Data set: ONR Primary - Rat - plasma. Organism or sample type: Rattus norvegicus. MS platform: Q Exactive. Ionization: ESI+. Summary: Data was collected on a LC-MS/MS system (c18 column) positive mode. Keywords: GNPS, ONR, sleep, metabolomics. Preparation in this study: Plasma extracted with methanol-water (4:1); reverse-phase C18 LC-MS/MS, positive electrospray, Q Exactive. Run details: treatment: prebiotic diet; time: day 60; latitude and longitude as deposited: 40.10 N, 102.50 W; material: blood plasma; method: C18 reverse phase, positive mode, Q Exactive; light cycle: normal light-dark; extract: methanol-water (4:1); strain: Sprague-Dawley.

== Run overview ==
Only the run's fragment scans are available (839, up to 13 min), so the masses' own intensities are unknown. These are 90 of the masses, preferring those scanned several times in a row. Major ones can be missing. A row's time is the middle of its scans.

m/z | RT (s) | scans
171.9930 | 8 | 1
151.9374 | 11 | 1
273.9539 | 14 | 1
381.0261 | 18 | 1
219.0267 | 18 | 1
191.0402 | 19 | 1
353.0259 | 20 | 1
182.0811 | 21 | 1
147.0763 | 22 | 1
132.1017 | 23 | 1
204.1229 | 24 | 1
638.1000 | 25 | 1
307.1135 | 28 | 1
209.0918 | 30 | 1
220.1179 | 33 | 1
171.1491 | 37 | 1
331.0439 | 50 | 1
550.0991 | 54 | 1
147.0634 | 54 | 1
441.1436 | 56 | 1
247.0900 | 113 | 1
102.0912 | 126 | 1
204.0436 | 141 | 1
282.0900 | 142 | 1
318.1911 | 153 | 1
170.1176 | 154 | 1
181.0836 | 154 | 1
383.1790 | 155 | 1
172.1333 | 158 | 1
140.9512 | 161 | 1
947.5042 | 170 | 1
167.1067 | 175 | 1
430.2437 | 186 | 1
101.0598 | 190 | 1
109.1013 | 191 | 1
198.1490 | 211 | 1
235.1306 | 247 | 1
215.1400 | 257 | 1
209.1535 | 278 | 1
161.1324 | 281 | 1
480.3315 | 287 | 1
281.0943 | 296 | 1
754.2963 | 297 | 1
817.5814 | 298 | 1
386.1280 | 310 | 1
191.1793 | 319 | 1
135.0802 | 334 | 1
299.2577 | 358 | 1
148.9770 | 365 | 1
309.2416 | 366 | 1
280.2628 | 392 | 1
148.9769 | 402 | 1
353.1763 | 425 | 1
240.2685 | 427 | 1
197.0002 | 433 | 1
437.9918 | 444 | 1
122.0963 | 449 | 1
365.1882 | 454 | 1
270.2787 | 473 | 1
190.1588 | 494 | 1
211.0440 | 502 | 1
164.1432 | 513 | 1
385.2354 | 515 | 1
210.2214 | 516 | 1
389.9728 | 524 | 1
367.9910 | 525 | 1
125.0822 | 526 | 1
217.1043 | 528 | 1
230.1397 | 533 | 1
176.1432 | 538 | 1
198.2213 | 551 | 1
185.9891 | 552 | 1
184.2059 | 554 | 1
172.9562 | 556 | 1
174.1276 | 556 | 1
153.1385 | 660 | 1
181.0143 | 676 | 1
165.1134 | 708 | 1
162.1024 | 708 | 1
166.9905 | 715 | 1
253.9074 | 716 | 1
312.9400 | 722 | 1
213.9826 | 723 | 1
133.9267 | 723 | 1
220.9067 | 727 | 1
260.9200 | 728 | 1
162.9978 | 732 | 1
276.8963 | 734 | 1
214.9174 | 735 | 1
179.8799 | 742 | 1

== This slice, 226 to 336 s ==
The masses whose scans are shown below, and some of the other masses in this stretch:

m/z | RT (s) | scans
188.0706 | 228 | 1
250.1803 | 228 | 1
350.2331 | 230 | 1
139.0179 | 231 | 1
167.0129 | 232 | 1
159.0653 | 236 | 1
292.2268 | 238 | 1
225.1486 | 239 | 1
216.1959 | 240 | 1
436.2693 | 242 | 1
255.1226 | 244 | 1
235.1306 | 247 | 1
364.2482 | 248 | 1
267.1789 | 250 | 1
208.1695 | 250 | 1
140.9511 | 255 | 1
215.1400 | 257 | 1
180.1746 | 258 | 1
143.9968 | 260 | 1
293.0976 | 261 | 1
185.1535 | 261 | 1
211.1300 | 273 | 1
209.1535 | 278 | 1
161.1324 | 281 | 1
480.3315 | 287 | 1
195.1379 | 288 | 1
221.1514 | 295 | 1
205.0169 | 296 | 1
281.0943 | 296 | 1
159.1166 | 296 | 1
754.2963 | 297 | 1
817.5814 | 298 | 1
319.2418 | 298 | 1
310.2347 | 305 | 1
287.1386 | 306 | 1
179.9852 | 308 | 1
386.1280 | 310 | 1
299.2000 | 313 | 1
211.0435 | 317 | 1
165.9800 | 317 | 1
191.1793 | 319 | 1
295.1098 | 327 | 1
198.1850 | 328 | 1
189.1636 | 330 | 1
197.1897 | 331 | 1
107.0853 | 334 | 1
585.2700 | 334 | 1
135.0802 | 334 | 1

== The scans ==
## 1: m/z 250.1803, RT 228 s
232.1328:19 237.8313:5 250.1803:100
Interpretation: Ion formula probably C15H24NO2+. A better scan would help confirm this.

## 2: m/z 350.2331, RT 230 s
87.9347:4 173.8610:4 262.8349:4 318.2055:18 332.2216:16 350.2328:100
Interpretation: Ion formula probably C20H32NO4+.
Peak formulas, by exact mass: 350.2328 = C20H32NO4+ precursor; 332.2216 = C20H30NO3+ (loss of H2O); 318.2055 = C19H28NO3+ (loss of CH4O)

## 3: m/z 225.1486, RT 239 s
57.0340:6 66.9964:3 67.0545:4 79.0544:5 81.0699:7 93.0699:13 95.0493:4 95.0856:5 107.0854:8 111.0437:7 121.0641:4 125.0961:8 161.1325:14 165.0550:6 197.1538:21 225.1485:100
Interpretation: Ion formula probably C13H21O3+.
Peak formulas, by exact mass: 225.1485 = C13H21O3+ precursor; 197.1538 = C12H21O2+ (loss of CO); 161.1325 = C12H17+ (loss of CH2O2 + H2O); 125.0961 = C8H13O+ (loss of C5H8O2); 121.0641 = C8H9O+ (loss of C5H12O2); 111.0437 = C6H7O2+ (loss of C7H14O); 107.0854 = C8H11+ (loss of C5H10O3); 95.0856 = C7H11+ (loss of C6H10O3); 95.0493 = C6H7O+ (loss of C7H14O2); 93.0699 = C7H9+ (loss of C6H12O3); 81.0699 = C6H9+ (loss of C7H12O3); 79.0544 = C6H7+ (loss of C7H14O3); 67.0545 = C5H7+ (loss of C8H14O3); 57.0340 = C3H5O+ (loss of C10H16O2)

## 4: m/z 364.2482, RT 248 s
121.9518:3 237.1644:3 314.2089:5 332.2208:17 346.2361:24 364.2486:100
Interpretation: Composition C21H34NO4+; not identified further.

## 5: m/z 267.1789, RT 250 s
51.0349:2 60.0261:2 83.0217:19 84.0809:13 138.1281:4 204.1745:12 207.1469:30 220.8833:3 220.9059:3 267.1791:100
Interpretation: No annotation.

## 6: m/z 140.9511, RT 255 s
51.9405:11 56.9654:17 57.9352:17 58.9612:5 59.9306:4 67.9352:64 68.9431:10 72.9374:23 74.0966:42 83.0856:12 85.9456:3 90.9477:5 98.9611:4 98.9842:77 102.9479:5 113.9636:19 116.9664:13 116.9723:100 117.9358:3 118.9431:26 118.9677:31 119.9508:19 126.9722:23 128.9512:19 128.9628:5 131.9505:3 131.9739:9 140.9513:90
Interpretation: Likely inorganic or metal-containing ion.

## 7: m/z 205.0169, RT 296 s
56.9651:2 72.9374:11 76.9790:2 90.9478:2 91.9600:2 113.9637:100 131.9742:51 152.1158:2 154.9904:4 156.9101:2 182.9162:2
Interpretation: Likely inorganic or metal-containing ion.

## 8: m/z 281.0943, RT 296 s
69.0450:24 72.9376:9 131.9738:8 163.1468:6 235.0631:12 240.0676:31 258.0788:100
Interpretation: Reads as iron adduct ion (FeC12H21N2O2+).

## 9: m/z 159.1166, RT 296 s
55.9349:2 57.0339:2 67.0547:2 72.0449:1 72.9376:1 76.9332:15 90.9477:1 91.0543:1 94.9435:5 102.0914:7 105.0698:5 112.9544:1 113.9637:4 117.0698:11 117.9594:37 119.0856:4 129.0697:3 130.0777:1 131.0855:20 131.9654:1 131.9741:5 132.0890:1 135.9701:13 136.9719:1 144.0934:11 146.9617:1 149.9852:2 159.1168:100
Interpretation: Composition C12H15+; not identified further. A better scan would help confirm this.

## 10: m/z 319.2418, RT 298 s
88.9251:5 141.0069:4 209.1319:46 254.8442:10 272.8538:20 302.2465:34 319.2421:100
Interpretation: Ion formula probably C24H31+. A better scan would help confirm this.

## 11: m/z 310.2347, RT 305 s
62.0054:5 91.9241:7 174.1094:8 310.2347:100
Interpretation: Composition C16H33NNaO3+; not identified further. This ion alone may not settle the call.

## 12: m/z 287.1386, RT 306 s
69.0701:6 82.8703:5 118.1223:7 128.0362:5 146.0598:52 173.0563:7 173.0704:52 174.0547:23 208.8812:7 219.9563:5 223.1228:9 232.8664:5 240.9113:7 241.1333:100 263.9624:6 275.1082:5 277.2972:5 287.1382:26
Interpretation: Tentatively 3-methyl-2-(quinoline-2-carbonylamino)pentanoic acid, CCC(C)C(NC(=O)c1ccc2ccccc2n1)C(=O)O or a related isomer (C16H18N2O3, [M+H]+).
Peak formulas, by exact mass: 287.1382 = C16H19N2O3+ precursor; 241.1333 = C15H17N2O+ (loss of CH2O2); 223.1228 = C15H15N2+ (loss of CH2O2 + H2O); 174.0547 = C10H8NO2+ (loss of C6H11NO); 173.0704 = C10H9N2O+ (loss of C6H10O2); 146.0598 = C9H8NO+ (loss of C7H11NO2); 69.0701 = C5H9+
Possible structures for C16H18N2O3 [M+H]+ (probability): 3-methyl-2-(quinoline-2-carbonylamino)pentanoic acid, CCC(C)C(NC(=O)c1ccc2ccccc2n1)C(=O)O 23%; other 77%

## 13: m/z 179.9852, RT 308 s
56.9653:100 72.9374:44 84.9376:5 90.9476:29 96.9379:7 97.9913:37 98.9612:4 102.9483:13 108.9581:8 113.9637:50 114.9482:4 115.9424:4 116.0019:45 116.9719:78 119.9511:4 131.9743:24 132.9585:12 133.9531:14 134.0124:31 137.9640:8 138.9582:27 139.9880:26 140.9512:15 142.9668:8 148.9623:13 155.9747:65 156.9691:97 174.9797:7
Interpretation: Likely inorganic or metal-containing ion.

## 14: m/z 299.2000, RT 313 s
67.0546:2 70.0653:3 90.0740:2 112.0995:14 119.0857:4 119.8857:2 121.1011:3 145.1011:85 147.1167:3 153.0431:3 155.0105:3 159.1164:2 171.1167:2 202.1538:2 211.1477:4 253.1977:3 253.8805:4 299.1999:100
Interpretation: Ion formula probably C20H27O2+.
Peak formulas, by exact mass: 299.1999 = C20H27O2+ precursor; 211.1477 = C16H19+ (loss of C4H8O2); 145.1011 = C11H13+ (loss of C9H14O2); 119.0857 = C9H11+ (loss of C11H16O2)
Possible structures (probability): CC(C)(O)c1ccc2c(c1)CCC1C(C)(C(=O)O)CCCC21C as [M+H-H2O]+ 26%; C=CCc1ccc2c(c1)CCC1C(C)(C(=O)O)CCCC21C as [M+H]+ 4%; C=C(C)c1ccc2c(c1)CCC1C(C)(C(=O)O)CCCC21C as [M+H]+ 4%; other 66%

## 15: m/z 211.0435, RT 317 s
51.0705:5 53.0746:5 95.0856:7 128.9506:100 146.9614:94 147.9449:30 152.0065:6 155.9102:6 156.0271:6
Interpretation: Likely inorganic or metal-containing ion.

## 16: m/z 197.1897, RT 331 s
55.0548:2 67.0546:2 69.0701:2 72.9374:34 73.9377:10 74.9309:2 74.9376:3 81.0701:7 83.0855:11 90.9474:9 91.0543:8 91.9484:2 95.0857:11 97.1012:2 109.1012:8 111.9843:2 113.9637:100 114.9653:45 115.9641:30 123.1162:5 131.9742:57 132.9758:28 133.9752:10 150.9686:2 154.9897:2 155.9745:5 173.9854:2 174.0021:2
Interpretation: Ion formula probably C13H25O+. This spectrum alone may not be enough to confirm it. Much of the strong signal is not assigned to this ion.

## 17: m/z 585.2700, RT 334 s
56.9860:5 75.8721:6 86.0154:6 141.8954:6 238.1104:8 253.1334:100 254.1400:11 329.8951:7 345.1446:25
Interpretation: C33H37N4O6+; most likely C33H36N4O6 as [M+H]+. No structure assigned. Likely class: Tetrapyrroles and derivatives.
Peak formulas, by exact mass: 345.1446 = C18H21N2O5+; 253.1334 = C16H17N2O+
Possible structures for C33H36N4O6 [M+H]+ (probability): C=CC1=C(C)C(=Cc2[nH]c(Cc3[nH]c(C=C4NC(=O)C(C)=C4CCC(=O)O)c(CCC(=O)O)c3C)c(C)c2C=C)NC1=O 14%; C=CC1=C(C)C(=O)NC1=Cc1[nH]c(Cc2[nH]c(C=C3NC(=O)C(C)=C3CCC(=O)O)c(CCC(=O)O)c2C)c(C=C)c1C 7%; C=C=c1c(C)c(O)[nH]c1=Cc1[nH]c(Cc2[nH]c(C=c3[nH]c(O)c(C)c3=CCC(=O)O)c(CCC(=O)O)c2C)c(C)c1C=C 4%; other 75%

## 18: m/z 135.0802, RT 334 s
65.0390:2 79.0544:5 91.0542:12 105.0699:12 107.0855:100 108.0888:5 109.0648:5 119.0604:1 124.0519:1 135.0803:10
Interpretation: C9H11O+; most likely C9H10O as [M+H]+. No structure assigned. Likely class: Benzene and substituted derivatives.
Peak formulas, by exact mass: 135.0803 = C9H11O+ precursor; 109.0648 = C7H9O+ (loss of C2H2); 107.0855 = C8H11+ (loss of CO); 105.0699 = C8H9+ (loss of CH2O); 91.0542 = C7H7+ (loss of C2H4O); 79.0544 = C6H7+ (loss of C3H4O)
Possible structures for C9H10O [M+H]+ (probability): 3,4-Dimethylbenzaldehyde, Cc1ccc(C=O)cc1C 15%; 2,4-Dimethylbenzaldehyde, Cc1ccc(C=O)c(C)c1 7%; 3,5-Dimethylbenzaldehyde, Cc1cc(C)cc(C=O)c1 4%; other 74%

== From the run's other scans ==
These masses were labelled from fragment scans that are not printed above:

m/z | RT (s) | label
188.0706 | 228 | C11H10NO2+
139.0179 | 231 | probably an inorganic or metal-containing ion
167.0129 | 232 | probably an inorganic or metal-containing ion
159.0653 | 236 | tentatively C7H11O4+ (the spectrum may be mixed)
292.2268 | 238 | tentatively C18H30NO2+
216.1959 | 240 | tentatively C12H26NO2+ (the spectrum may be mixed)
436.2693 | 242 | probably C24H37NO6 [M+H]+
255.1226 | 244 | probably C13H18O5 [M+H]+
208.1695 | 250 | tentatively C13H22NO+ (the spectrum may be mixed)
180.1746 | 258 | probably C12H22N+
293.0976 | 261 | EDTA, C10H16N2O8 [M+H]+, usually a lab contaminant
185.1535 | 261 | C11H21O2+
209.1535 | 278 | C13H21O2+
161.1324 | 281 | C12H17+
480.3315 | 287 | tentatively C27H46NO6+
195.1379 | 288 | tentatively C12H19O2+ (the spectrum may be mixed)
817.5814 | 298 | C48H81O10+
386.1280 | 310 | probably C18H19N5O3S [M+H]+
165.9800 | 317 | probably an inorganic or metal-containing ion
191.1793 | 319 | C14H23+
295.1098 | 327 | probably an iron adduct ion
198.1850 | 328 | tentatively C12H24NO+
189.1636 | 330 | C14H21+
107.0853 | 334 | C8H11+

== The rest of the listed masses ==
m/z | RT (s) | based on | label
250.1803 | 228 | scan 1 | tentatively C15H24NO2+
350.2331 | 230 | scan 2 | tentatively C20H32NO4+
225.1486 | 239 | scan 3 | tentatively C13H21O3+
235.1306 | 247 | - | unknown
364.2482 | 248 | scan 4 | probably C21H34NO4+
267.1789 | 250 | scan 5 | unknown
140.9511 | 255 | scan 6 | probably an inorganic or metal-containing ion
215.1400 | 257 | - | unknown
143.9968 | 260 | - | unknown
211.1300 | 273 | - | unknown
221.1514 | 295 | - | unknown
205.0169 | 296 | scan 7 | probably an inorganic or metal-containing ion
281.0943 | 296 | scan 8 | probably an iron adduct ion
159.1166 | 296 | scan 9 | probably C12H15+
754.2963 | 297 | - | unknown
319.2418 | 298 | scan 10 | tentatively C24H31+
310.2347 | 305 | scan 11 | probably C16H33NNaO3+
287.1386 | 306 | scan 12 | tentatively 3-methyl-2-(quinoline-2-carbonylamino)pentanoic acid or an isomer, C16H18N2O3 [M+H]+
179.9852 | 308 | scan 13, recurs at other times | probably an inorganic or metal-containing ion (perhaps background, or a peak's tail)
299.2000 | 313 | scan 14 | tentatively C20H27O2+
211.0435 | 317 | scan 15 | probably an inorganic or metal-containing ion
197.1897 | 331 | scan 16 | tentatively C13H25O+ (the spectrum may be mixed)
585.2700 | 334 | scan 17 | probably C33H36N4O6 [M+H]+
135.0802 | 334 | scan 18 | probably C9H10O [M+H]+